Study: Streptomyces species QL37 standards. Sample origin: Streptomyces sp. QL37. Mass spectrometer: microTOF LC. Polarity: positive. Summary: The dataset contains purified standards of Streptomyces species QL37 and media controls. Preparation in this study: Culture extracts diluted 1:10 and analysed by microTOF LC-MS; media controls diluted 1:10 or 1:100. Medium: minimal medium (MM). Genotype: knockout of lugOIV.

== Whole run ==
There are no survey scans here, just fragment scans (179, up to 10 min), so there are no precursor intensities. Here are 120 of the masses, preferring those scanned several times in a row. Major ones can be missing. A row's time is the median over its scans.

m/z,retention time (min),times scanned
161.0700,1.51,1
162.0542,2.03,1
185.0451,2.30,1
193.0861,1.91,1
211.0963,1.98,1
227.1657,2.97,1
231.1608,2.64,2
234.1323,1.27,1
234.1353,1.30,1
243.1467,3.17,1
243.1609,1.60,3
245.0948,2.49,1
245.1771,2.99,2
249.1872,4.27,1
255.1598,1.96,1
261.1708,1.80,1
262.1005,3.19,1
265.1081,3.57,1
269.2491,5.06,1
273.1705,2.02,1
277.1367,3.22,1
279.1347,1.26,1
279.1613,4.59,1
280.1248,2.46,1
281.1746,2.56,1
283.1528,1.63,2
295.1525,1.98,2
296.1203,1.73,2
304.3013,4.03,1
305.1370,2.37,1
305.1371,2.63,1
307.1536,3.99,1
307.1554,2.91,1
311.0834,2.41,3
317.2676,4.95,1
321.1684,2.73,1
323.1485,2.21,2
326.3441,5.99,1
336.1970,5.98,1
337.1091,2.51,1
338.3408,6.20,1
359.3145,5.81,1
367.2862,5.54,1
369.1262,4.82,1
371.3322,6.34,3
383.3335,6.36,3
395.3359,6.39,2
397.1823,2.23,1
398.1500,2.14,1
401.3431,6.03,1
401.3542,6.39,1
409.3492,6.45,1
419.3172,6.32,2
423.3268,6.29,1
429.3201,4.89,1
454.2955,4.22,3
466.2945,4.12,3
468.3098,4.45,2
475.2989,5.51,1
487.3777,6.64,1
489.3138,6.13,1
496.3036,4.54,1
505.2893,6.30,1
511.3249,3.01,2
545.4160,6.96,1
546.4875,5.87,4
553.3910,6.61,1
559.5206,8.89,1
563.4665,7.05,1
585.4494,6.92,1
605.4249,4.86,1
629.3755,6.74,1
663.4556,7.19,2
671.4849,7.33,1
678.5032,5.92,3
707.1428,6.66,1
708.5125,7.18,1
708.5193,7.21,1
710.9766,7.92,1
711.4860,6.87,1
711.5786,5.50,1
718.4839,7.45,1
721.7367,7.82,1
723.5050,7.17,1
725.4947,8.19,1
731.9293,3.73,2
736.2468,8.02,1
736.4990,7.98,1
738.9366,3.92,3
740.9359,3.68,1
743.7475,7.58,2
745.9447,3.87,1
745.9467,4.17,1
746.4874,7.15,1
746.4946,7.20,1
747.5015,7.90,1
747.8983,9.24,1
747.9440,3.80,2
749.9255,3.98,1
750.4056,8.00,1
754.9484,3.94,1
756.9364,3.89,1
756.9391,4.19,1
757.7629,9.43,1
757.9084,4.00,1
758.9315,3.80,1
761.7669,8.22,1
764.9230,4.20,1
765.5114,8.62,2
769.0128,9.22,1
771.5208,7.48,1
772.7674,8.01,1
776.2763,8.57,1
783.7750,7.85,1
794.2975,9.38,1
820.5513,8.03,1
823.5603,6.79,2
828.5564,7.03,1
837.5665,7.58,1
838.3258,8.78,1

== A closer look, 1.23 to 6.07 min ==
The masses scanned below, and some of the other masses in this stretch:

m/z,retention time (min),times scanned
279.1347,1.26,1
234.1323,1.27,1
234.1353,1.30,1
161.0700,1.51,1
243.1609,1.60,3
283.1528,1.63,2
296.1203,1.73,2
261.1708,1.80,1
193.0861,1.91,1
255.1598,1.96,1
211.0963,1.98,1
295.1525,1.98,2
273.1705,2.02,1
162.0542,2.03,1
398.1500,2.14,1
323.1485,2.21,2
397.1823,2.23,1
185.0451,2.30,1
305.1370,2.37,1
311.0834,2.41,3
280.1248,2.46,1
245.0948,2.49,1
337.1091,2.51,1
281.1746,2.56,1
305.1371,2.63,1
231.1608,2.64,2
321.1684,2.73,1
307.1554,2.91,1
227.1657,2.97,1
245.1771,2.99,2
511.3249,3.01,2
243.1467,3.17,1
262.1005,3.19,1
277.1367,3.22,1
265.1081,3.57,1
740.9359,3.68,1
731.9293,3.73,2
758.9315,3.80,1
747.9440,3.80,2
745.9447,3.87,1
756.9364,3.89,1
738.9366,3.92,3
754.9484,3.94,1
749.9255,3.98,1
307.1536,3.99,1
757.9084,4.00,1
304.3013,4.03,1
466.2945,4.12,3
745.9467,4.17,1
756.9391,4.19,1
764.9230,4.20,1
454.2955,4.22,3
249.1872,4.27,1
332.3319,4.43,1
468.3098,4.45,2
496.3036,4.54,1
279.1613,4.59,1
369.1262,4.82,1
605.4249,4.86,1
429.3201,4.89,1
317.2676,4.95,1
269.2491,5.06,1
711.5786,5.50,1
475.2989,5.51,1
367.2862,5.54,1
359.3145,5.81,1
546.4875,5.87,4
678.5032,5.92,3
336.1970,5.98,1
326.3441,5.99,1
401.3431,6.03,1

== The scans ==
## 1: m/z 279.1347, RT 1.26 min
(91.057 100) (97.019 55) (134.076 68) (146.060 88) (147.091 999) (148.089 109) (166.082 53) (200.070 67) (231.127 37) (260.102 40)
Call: Ion formula probably C14H19N2O4+. (p = 0.58).
Candidates for C14H18N2O4 [M+H]+, with the chance of each:
alpha-ribazole, Cc1cc2ncn(C3OC(CO)C(O)C3O)c2cc1C, p=32%
not listed, p=68%

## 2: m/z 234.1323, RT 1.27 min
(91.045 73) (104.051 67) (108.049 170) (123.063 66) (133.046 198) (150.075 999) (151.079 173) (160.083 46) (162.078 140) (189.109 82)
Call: Ion formula probably C10H20NO5+. This scan alone may not settle the call. (p = 0.77)

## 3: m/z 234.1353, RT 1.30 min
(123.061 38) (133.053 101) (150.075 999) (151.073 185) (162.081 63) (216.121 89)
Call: Ion formula probably C10H20NO5+. (p = 0.78)

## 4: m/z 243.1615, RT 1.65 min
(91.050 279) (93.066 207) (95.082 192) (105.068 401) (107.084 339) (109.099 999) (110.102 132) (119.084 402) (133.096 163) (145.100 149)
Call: Ion formula probably C13H23O4+. Much of the strong signal is not assigned to this ion.

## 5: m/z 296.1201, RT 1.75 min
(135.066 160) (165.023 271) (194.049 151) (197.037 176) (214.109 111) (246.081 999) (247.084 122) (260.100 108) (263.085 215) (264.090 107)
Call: Ion formula probably C12H18N5O2S+. (p = 0.61)

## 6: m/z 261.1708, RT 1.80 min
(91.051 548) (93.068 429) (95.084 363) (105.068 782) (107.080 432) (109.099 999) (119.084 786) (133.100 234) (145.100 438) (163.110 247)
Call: No annotation.

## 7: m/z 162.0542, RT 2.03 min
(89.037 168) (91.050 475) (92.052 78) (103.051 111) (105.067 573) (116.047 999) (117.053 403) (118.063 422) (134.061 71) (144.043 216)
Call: Precursor loses H2O to 144.043, CO2 to 118.063, CH2O2 to 116.047.

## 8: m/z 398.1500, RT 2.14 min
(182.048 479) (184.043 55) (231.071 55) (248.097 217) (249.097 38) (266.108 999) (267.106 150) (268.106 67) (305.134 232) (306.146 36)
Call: [M+H]+ of C16H23N5O5S; best candidate, uncertain: 2-Methylthioribosyl-trans-zeatin, CSc1nc(NCC=C(C)CO)c2ncn(C3OC(CO)C(O)C3O)c2n1. (p = 0.66).
Candidates for C16H23N5O5S [M+H]+, with the chance of each:
2-Methylthioribosyl-trans-zeatin, CSc1nc(NCC=C(C)CO)c2ncn(C3OC(CO)C(O)C3O)c2n1, p=66%
not listed, p=34%

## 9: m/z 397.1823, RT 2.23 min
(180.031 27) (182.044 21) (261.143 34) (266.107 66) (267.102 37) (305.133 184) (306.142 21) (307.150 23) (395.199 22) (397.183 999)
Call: Candidate ion formulas, none certain: C19H29N2O5S+ 0.10.

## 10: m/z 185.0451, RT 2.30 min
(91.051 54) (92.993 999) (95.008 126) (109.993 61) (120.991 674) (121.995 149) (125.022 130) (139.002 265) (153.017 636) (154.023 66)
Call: Ion formula probably C8H9O5+. The call may need more than this one scan. (p = 0.60)

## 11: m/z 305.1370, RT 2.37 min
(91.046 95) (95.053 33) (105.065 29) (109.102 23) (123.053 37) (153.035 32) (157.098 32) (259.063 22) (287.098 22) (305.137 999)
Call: Ion formula probably C15H22NaO5+. This ion alone may not settle the call.

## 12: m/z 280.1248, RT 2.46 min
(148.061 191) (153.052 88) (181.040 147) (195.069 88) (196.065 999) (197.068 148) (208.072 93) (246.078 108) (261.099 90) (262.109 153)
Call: Ion C12H18N5OS+, likely [M+H]+ of C12H17N5OS; structure open. This scan alone may not settle the call. (p = 0.90)

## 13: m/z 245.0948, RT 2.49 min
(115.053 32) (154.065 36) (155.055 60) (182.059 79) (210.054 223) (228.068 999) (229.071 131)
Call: Candidate ion formulas, none certain: C13H13N2O3+ 0.70; C10H17N2O3S+ 0.09. Top candidate: [M+H]+ of C13H12N2O3. Precursor loses NH3 to 228.068.

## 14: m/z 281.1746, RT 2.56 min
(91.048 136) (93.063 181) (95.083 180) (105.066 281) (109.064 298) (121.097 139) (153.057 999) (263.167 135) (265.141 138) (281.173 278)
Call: Ion C16H25O4+, likely [M+H]+ of C16H24O4; structure open. Much of the strong signal is not assigned to this ion.

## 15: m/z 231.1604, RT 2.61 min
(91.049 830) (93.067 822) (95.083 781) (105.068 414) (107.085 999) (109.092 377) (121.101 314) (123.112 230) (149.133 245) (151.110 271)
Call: Unassigned.

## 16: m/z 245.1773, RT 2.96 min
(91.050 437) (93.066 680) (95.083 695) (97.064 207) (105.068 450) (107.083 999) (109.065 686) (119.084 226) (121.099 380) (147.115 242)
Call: Composition C13H25O4+; not identified further. This ion alone may not settle the call. Much of the strong signal is not assigned to this ion.

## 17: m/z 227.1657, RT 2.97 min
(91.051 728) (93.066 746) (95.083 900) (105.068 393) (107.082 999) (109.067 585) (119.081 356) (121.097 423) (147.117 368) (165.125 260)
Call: Ion C13H23O3+, likely [M+H]+ of C13H22O3; structure open. Much of the strong signal is not assigned to this ion.

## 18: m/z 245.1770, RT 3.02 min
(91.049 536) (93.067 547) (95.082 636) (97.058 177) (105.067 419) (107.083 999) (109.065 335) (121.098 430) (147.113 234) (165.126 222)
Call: Composition C13H25O4+; not identified further. This ion alone may not settle the call. Much of the strong signal is not assigned to this ion.

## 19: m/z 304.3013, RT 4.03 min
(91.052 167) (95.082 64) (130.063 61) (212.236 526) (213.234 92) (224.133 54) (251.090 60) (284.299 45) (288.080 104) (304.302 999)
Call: Likely Benzododecinium, CCCCCCCCCCCC[N+](C)(C)Cc1ccccc1 or a close isomer (C21H38N, [M]+). (p = 0.89)

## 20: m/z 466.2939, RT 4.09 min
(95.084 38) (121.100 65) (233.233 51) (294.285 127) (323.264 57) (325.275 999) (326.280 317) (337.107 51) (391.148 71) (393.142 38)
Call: LPE 17:1, C22H44NO7P, [M+H]+; lysophosphatidylethanolamine by its class-specific fragments.

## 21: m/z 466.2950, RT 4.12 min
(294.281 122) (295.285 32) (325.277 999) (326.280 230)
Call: lysophosphatidylethanolamine; LPE 17:1; C22H44NO7P; [M+H]+.

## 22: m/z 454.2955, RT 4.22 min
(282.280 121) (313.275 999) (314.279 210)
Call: LPE 16:0, C21H44NO7P, [M+H]+; lysophosphatidylethanolamine by its class-specific fragments.

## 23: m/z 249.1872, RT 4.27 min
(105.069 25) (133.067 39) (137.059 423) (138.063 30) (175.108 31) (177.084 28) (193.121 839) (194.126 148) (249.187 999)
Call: Likely 3',5'-Bis(tert-butyl)-4'-hydroxyacetophenone, CC(=O)c1cc(C(C)(C)C)c(O)c(C(C)(C)C)c1 (C16H24O2, [M+H]+). (p = 0.85).
Candidates for C16H24O2 [M+H]+, with the chance of each:
3',5'-Bis(tert-butyl)-4'-hydroxyacetophenone, CC(=O)c1cc(C(C)(C)C)c(O)c(C(C)(C)C)c1, p=85%
1-(3,5-dibutyl-4-hydroxyphenyl)ethanone, CCCCc1cc(C(C)=O)cc(CCCC)c1O, p=4%
not listed, p=11%

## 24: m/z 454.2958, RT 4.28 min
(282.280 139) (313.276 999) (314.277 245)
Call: [M+H]+ of LPE 16:0, C21H44NO7P (rule-based lipid annotation).

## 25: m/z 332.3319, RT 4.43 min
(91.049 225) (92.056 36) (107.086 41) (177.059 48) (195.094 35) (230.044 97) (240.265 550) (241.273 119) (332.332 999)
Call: Composition C23H42N+; not identified further.

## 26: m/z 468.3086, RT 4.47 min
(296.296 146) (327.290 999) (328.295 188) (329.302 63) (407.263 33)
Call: LPE 17:0, C22H46NO7P, [M+H]+; lysophosphatidylethanolamine by its class-specific fragments.

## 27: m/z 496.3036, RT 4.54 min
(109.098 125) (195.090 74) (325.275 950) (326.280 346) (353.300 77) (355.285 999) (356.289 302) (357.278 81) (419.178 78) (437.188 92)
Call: Ion formula probably C23H47NO8P+. (p = 0.76)

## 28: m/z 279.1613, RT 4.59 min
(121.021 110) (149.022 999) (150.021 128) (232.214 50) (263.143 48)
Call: Ion C16H23O4+, likely [M+H]+ of C16H22O4; structure open. (p = 0.77).
Candidates for C16H22O4 [M+H]+, with the chance of each:
Diisobutyl phthalate, CC(C)COC(=O)c1ccccc1C(=O)OCC(C)C, p=27%
Dibutyl phthalate, CCCCOC(=O)c1ccccc1C(=O)OCCCC, p=5%
Octyl hydrogen phthalate, CCCCCCCCOC(=O)c1ccccc1C(=O)O, p=4%
not listed, p=64%

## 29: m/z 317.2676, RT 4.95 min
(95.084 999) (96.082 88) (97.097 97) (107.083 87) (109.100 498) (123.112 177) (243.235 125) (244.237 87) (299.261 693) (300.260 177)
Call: Composition C18H37O4+; not identified further. Much of the strong signal is not assigned to this ion.

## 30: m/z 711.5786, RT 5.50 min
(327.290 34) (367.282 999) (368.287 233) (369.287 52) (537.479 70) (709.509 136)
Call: Ion C40H80NaO8+, likely [2M+Na]+ of C20H40O4; structure open. This ion alone may not settle the call. (p = 0.75)

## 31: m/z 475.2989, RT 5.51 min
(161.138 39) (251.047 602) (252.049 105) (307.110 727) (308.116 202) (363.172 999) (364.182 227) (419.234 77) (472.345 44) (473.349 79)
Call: [M+H]+ of C28H43O4P; best candidate, uncertain: bis(2,4-ditert-butylphenyl) hydrogen phosphate, CC(C)(C)c1ccc(OP(=O)(O)Oc2ccc(C(C)(C)C)cc2C(C)(C)C)c(C(C)(C)C)c1. (p = 0.56).
Candidates for C28H43O4P [M+H]+, with the chance of each:
bis(2,4-ditert-butylphenyl) hydrogen phosphate, CC(C)(C)c1ccc(OP(=O)(O)Oc2ccc(C(C)(C)C)cc2C(C)(C)C)c(C(C)(C)C)c1, p=56%
not listed, p=44%

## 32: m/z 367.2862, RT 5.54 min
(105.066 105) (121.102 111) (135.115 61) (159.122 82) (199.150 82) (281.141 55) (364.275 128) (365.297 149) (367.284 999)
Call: Appears at about the same time as scan 30, and the two masses fit one molecule, C20H40O4, as [2M+Na]+ there and [M+Na]+ here. The ion is then C20H40NaO4+.

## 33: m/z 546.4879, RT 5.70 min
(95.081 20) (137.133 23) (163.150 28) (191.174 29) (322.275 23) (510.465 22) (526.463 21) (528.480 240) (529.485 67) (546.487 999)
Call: Ion formula probably C35H64NO3+. (p = 0.52)

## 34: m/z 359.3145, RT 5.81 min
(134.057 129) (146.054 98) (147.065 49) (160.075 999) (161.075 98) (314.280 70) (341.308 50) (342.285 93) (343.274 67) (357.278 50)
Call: Ion formula probably C21H43O4+. This scan alone may not settle the call.

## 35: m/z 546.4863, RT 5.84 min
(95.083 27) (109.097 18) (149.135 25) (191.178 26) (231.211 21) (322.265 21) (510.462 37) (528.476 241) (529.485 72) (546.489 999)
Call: Ion formula probably C35H64NO3+. This scan alone may not settle the call. (p = 0.70)

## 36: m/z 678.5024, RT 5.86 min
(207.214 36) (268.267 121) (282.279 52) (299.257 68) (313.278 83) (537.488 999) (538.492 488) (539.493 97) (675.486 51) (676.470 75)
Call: Composition C36H73NO8P+; not identified further. (p = 1.00)

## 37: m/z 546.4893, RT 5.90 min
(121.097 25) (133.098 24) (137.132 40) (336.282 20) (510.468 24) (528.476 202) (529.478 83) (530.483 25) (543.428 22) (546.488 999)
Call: Ion formula probably C35H64NO3+. (p = 0.72)

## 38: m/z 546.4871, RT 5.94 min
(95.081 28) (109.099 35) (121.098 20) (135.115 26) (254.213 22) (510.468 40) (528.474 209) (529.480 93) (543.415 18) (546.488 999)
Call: Ion formula probably C35H64NO3+. This scan alone may not settle the call. (p = 0.70)

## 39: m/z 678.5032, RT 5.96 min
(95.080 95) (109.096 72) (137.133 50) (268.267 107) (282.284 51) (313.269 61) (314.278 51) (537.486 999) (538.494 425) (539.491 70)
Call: Composition C36H73NO8P+; not identified further. (p = 1.00)

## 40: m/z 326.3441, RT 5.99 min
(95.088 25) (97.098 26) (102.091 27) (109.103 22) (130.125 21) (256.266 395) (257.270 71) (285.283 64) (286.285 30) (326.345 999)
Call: Ion C21H44NO+, likely [M+H]+ of C21H43NO; structure open. (p = 0.95). Class: Fatty Acyls.
Candidates for C21H43NO [M+H]+, with the chance of each:
amylamine-C16:0, CCCCCCCCCCCCCCCC(=O)NCCCCC, p=16%
N-(3-methylbutyl)hexadecanamide, CCCCCCCCCCCCCCCC(=O)NCCC(C)C, p=10%
CCCCCCCCCCCCCCCC(=O)NCC(C)CC (in silico), p=6%
not listed, p=68%

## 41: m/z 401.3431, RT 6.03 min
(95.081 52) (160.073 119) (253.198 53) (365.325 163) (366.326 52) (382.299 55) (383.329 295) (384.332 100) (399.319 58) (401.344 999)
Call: Composition C27H45O2+; not identified further.

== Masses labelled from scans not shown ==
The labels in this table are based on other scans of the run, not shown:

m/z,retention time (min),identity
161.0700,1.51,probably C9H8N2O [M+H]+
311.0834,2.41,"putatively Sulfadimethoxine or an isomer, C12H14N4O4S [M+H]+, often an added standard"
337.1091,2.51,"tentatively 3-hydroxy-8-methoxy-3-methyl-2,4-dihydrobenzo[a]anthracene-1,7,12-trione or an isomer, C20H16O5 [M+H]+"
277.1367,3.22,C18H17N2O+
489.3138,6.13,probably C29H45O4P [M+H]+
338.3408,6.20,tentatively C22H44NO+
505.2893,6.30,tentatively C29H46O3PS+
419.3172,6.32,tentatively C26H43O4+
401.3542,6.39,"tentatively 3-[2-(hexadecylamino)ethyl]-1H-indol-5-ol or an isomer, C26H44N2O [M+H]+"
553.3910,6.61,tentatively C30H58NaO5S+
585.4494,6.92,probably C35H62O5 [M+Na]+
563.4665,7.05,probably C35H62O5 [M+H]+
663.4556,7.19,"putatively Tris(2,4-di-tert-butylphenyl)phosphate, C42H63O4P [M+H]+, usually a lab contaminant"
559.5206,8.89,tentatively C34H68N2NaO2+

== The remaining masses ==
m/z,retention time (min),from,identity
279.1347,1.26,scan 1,tentatively C14H19N2O4+
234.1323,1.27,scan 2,tentatively C10H20NO5+
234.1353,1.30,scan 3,tentatively C10H20NO5+
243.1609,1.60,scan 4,tentatively C13H23O4+ (the spectrum may be mixed)
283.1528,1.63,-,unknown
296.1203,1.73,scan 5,tentatively C12H18N5O2S+
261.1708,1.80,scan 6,unknown
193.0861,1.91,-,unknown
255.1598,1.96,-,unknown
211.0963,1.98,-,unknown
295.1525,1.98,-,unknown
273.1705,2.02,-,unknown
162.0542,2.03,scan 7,unknown
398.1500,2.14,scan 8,"tentatively 2-Methylthioribosyl-trans-zeatin, C16H23N5O5S [M+H]+"
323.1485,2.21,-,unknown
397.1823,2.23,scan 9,unknown
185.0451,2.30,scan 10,tentatively C8H9O5+
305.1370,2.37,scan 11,tentatively C15H22NaO5+
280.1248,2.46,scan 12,probably C12H17N5OS [M+H]+
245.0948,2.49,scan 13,unknown
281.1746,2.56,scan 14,probably C16H24O4 [M+H]+ (the spectrum may be mixed)
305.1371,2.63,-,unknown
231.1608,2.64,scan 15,unknown
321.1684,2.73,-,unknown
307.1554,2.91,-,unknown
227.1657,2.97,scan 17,probably C13H22O3 [M+H]+ (the spectrum may be mixed)
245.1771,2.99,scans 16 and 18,probably C13H25O4+ (the spectrum may be mixed)
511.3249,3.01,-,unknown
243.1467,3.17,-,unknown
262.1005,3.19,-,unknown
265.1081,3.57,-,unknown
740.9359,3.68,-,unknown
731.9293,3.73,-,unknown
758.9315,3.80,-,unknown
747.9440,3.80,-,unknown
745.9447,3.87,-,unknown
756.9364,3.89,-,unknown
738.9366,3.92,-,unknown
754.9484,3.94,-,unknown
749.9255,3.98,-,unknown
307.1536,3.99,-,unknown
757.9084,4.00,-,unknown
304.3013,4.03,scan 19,"likely Benzododecinium or an isomer, C21H38N [M]+, usually a lab contaminant"
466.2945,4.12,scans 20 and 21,"LPE 17:1, C22H44NO7P [M+H]+"
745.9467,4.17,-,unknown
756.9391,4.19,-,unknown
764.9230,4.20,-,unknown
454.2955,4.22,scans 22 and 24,"LPE 16:0, C21H44NO7P [M+H]+"
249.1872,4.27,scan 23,"likely 3',5'-Bis(tert-butyl)-4'-hydroxyacetophenone, C16H24O2 [M+H]+, usually a lab contaminant"
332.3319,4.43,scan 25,probably C23H42N+
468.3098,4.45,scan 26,"LPE 17:0, C22H46NO7P [M+H]+"
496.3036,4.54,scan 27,tentatively C23H47NO8P+
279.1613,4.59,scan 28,probably C16H22O4 [M+H]+
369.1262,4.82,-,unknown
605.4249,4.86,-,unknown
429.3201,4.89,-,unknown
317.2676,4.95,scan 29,probably C18H37O4+ (the spectrum may be mixed)
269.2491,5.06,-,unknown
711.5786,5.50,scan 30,probably C20H40O4 [2M+Na]+
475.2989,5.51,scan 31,"tentatively bis(2,4-ditert-butylphenyl) hydrogen phosphate, C28H43O4P [M+H]+, usually a lab contaminant"
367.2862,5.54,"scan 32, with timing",probably [M+Na]+ of the molecule that gives 711.5786 (C20H40O4)
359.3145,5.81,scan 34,tentatively C21H43O4+
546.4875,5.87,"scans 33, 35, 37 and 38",tentatively C35H64NO3+
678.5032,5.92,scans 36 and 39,C36H73NO8P+
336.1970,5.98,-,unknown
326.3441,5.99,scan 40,probably C21H43NO [M+H]+
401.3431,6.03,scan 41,probably C27H45O2+
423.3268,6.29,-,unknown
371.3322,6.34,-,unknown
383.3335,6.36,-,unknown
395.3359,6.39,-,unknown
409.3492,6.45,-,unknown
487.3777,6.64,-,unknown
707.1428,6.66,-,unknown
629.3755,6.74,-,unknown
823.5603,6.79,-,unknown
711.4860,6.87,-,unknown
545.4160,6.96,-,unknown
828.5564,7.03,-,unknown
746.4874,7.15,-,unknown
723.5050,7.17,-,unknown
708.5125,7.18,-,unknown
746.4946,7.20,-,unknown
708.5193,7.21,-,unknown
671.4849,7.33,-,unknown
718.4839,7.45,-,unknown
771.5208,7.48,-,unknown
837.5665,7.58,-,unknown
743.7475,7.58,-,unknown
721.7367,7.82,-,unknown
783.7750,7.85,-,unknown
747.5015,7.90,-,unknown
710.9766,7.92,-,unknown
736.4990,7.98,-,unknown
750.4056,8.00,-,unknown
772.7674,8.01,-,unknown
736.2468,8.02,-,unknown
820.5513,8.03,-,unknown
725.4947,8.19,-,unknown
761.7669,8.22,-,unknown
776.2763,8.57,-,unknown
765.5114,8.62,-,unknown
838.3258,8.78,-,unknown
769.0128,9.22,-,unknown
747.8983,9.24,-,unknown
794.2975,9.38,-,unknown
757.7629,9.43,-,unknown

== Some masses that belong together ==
- At 5.50 min, 2 masses probably come from one molecule, C20H40O4: 711.5786 [2M+Na]+ and 367.2862 [M+Na]+.